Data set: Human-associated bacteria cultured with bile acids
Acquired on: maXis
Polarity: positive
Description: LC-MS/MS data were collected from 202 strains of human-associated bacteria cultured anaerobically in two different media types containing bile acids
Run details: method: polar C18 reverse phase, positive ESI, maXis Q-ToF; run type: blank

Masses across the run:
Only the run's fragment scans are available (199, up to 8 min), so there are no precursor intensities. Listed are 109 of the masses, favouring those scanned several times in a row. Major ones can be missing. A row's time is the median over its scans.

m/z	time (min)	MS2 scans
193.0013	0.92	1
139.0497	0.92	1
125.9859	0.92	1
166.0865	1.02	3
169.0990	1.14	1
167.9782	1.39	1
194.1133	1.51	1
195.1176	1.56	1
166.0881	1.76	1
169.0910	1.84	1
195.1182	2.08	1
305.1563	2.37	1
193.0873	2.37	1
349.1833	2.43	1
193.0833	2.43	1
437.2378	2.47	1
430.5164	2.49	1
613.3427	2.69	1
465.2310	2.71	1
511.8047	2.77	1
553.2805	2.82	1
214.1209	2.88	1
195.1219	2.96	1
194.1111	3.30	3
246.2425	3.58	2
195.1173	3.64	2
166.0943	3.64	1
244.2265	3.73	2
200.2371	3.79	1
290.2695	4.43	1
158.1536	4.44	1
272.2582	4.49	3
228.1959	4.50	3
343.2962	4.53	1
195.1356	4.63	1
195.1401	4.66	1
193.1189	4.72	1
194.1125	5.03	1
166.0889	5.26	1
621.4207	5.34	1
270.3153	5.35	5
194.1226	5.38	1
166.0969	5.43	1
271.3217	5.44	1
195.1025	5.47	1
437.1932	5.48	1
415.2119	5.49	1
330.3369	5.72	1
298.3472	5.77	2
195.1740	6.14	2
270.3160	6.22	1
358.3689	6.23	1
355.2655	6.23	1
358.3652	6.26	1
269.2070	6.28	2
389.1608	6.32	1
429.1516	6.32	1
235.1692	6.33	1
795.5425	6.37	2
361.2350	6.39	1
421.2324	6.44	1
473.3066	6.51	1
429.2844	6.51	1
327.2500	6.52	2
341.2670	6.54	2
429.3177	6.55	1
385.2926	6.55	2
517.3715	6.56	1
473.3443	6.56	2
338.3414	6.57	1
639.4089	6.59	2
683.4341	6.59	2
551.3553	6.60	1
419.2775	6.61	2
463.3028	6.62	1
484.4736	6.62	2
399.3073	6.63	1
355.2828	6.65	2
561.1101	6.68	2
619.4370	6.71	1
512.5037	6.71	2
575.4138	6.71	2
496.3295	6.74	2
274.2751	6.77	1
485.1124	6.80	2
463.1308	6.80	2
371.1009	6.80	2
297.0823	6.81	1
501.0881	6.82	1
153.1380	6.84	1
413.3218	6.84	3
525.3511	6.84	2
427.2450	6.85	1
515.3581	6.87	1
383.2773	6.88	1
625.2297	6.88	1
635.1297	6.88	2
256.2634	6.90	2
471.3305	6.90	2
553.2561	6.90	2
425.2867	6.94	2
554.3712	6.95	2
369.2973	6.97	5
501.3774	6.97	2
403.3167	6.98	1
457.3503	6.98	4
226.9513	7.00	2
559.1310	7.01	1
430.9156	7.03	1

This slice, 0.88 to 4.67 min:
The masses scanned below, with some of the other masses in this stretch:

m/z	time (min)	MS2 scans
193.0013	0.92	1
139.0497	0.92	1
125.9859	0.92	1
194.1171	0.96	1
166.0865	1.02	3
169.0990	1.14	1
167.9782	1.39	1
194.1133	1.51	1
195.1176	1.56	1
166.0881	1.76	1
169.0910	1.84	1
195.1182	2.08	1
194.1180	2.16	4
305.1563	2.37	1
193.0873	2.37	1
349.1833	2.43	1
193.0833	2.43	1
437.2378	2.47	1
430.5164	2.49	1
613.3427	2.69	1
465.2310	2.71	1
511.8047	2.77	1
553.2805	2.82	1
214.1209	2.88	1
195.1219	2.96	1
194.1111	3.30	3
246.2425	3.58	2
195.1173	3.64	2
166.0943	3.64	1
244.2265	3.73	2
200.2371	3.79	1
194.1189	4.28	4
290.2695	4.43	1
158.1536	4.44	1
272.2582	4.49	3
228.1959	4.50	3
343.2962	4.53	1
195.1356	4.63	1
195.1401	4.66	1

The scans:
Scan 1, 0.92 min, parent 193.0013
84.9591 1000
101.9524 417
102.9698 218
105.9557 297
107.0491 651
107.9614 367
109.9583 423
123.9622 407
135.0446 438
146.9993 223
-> Reads as inorganic or metal-containing ion. Confidence 0.65.

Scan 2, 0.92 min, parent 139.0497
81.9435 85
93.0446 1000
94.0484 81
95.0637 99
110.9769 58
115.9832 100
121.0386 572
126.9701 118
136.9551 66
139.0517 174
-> Precursor loses H2O to 121.0386, CH2O2 to 93.0446. By mass alone: 93.0446 C5H5N2+.

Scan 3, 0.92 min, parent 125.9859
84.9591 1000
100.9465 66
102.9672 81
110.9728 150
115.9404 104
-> Reads as inorganic or metal-containing ion. Confidence 0.80.

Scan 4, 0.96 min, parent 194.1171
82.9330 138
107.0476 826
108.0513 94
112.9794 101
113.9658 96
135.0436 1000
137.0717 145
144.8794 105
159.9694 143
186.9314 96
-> Composition C11H16NO2+; not identified further. Much of the strong signal is not assigned to this ion.

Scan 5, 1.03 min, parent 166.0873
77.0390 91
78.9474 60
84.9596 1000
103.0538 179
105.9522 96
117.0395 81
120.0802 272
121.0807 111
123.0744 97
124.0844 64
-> Tentative composition C9H12NO2+. This scan alone may not settle the call. Much of the strong signal is not assigned to this ion.

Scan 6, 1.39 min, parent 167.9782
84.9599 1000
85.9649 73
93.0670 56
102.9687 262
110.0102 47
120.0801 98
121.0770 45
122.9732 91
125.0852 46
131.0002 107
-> Reads as inorganic or metal-containing ion. Confidence 0.80.

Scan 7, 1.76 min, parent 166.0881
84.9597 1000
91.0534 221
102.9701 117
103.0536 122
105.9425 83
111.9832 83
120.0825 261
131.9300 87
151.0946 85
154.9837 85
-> Precursor loses CH2O2 to 120.0825.

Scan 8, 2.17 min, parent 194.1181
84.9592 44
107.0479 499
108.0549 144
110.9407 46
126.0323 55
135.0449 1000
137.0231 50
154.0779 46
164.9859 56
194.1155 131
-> Composition C11H16NO2+; not identified further. This scan alone may not settle the call. Confidence 0.97.
Assigned peaks:
194.1155 = precursor
135.0449 = C8H7O2+

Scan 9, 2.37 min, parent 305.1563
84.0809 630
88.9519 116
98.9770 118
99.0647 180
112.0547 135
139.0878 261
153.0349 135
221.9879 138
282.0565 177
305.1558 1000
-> By mass alone: 84.0809 C5H10N+. Possible markers: 84.0809 (lysine or pipecolate immonium).

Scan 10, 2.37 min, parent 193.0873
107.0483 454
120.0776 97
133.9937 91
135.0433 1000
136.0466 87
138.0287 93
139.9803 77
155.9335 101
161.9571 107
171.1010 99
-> Ion C11H13O3+, likely [M+H]+ of C11H12O3; structure open. This scan alone may not settle the call. Confidence 0.79.
Structure candidates for C11H12O3 [M+H]+, most likely first:
Piperonyl acetone, CC(=O)CCc1ccc2c(c1)OCO2 0.21
2,2-dimethyl-4H-1,3-benzodioxine-6-carbaldehyde, CC1(C)OCc2cc(C=O)ccc2O1 0.07
not listed 0.72
Assigned peaks:
135.0433 = C8H7O2+
107.0483 = C7H7O+

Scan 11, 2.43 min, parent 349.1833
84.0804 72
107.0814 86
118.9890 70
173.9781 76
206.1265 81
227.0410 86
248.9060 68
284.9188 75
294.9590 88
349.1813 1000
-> Tentative composition C18H23F2N4O+. This scan alone may not settle the call.

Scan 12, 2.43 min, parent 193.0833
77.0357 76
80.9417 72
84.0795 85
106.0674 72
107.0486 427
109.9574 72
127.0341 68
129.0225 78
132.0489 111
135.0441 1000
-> Tentative composition C9H14NaO3+. This scan alone may not settle the call.

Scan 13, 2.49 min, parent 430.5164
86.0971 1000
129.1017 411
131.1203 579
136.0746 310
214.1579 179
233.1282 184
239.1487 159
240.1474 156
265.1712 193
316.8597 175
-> By mass alone: 86.0971 C5H12N+. Possible markers: 86.0971 (leucine or isoleucine immonium).

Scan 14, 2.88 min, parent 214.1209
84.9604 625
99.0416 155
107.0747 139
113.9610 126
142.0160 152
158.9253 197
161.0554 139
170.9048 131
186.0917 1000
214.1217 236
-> Unassigned.

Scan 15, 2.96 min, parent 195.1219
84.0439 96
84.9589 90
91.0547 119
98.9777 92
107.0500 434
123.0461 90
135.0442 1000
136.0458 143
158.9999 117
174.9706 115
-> Tentative composition C11H16NO2+. The selected precursor is its M+1 isotope peak. Confidence 0.69.

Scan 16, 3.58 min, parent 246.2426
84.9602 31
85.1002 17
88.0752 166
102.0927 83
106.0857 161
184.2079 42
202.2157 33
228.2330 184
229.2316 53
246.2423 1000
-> Ion C14H32NO2+, likely [M+H]+ of C14H31NO2; structure open. This scan alone may not settle the call. Confidence 0.84.
Structure candidates, most likely first:
2-[decyl(2-hydroxyethyl)amino]ethanol, CCCCCCCCCCN(CCO)CCO as [M+H]+ 0.34
Myristic acid, CCCCCCCCCCCCCC(=O)O as [M+NH4]+ 0.09
not listed 0.57
Assigned peaks:
246.2423 = precursor
228.2330 = C14H30NO+
202.2157 = C12H28NO+
106.0857 = C4H12NO2+
88.0752 = C4H10NO+
85.1002 = C6H13+

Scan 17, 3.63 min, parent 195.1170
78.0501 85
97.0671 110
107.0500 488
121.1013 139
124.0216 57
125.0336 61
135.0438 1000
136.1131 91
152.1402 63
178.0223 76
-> No annotation.

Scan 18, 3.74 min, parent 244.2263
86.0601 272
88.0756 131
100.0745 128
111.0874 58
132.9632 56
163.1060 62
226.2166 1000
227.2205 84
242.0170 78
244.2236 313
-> Ion C14H30NO2+, likely [M+H]+ of C14H29NO2; structure open. Confidence 0.80.
Structure candidates for C14H29NO2 [M+H]+, most likely first:
CCCCCCC(O)CCCN1CCOCC1 (in silico) 0.08
3-dehydrotetradecasphinganine, CCCCCCCCCCCC(=O)C(N)CO 0.04
not listed 0.88
Assigned peaks:
226.2166 = C14H28NO+
88.0756 = C4H10NO+
86.0601 = C4H8NO+

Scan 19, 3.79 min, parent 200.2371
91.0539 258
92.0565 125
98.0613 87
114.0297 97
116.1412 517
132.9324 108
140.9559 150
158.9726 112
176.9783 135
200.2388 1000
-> No annotation.

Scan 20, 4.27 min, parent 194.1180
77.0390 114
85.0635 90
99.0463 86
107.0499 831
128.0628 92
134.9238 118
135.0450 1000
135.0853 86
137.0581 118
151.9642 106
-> Composition C11H16NO2+; not identified further. This scan alone may not settle the call. Confidence 0.98.
Assigned peaks:
135.0450 = C8H7O2+
107.0499 = C7H7O+
77.0390 = C6H5+

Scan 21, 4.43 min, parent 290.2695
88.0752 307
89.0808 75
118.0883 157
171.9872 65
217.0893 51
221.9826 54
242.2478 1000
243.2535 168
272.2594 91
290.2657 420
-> Composition C16H36NO3+; not identified further. This scan alone may not settle the call. Confidence 0.94.
Assigned peaks:
290.2657 = precursor
272.2594 = C16H34NO2+
242.2478 = C15H32NO+
88.0752 = C4H10NO+

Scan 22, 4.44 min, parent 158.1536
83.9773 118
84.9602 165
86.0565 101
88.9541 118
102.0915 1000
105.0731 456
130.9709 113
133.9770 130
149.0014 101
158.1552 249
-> Tentative composition C9H20NO+. Much of the strong signal is not assigned to this ion.

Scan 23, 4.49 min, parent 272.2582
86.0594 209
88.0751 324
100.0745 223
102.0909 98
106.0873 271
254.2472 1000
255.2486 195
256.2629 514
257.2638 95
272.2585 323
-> Ion C16H34NO2+, likely [M+H]+ of C16H33NO2; structure open. Confidence 0.80.
Assigned peaks:
272.2585 = precursor
254.2472 = C16H32NO+
102.0909 = C5H12NO+
88.0751 = C4H10NO+
86.0594 = C4H8NO+

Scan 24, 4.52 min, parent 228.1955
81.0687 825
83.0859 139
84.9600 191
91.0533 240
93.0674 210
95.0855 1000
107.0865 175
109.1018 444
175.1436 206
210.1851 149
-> Composition C13H26NO2+; not identified further. This scan alone may not settle the call. Confidence 0.96.
Assigned peaks:
210.1851 = C13H24NO+
109.1018 = C8H13+
107.0865 = C8H11+
95.0855 = C7H11+
91.0533 = C7H7+
83.0859 = C6H11+

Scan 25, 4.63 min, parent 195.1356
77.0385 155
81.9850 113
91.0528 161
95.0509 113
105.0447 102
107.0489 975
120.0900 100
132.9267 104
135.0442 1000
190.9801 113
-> Unassigned.

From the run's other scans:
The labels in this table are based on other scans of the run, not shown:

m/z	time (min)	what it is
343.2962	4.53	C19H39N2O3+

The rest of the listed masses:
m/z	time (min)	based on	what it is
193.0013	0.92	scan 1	probably an inorganic or metal-containing ion
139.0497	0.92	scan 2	not assigned
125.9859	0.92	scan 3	probably an inorganic or metal-containing ion
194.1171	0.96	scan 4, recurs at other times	probably C11H16NO2+ (the spectrum may be mixed) (perhaps background, or a peak's tail)
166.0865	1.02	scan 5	tentatively C9H12NO2+ (the spectrum may be mixed)
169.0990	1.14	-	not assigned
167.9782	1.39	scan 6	probably an inorganic or metal-containing ion
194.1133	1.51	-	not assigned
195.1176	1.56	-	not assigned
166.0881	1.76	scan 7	not assigned
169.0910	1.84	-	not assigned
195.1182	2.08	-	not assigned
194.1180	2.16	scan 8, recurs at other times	probably C11H16NO2+ (perhaps background, or a peak's tail)
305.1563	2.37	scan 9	not assigned
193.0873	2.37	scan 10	probably C11H12O3 [M+H]+
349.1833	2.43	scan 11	tentatively C18H23F2N4O+
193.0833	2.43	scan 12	tentatively C9H14NaO3+
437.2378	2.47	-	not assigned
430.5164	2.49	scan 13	not assigned
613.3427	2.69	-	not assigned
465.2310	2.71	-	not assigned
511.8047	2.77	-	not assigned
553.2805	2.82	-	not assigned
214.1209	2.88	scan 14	not assigned
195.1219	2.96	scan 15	perhaps an isotope peak of C11H16NO2+
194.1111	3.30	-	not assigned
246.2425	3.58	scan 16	probably C14H31NO2 [M+H]+
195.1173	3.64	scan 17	not assigned
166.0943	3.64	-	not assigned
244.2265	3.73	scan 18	probably C14H29NO2 [M+H]+
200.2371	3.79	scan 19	not assigned
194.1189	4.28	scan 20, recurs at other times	probably C11H16NO2+ (perhaps background, or a peak's tail)
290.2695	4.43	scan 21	probably C16H36NO3+
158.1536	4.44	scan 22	tentatively C9H20NO+ (the spectrum may be mixed)
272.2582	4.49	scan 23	probably C16H33NO2 [M+H]+
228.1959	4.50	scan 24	probably C13H26NO2+
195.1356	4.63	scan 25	not assigned
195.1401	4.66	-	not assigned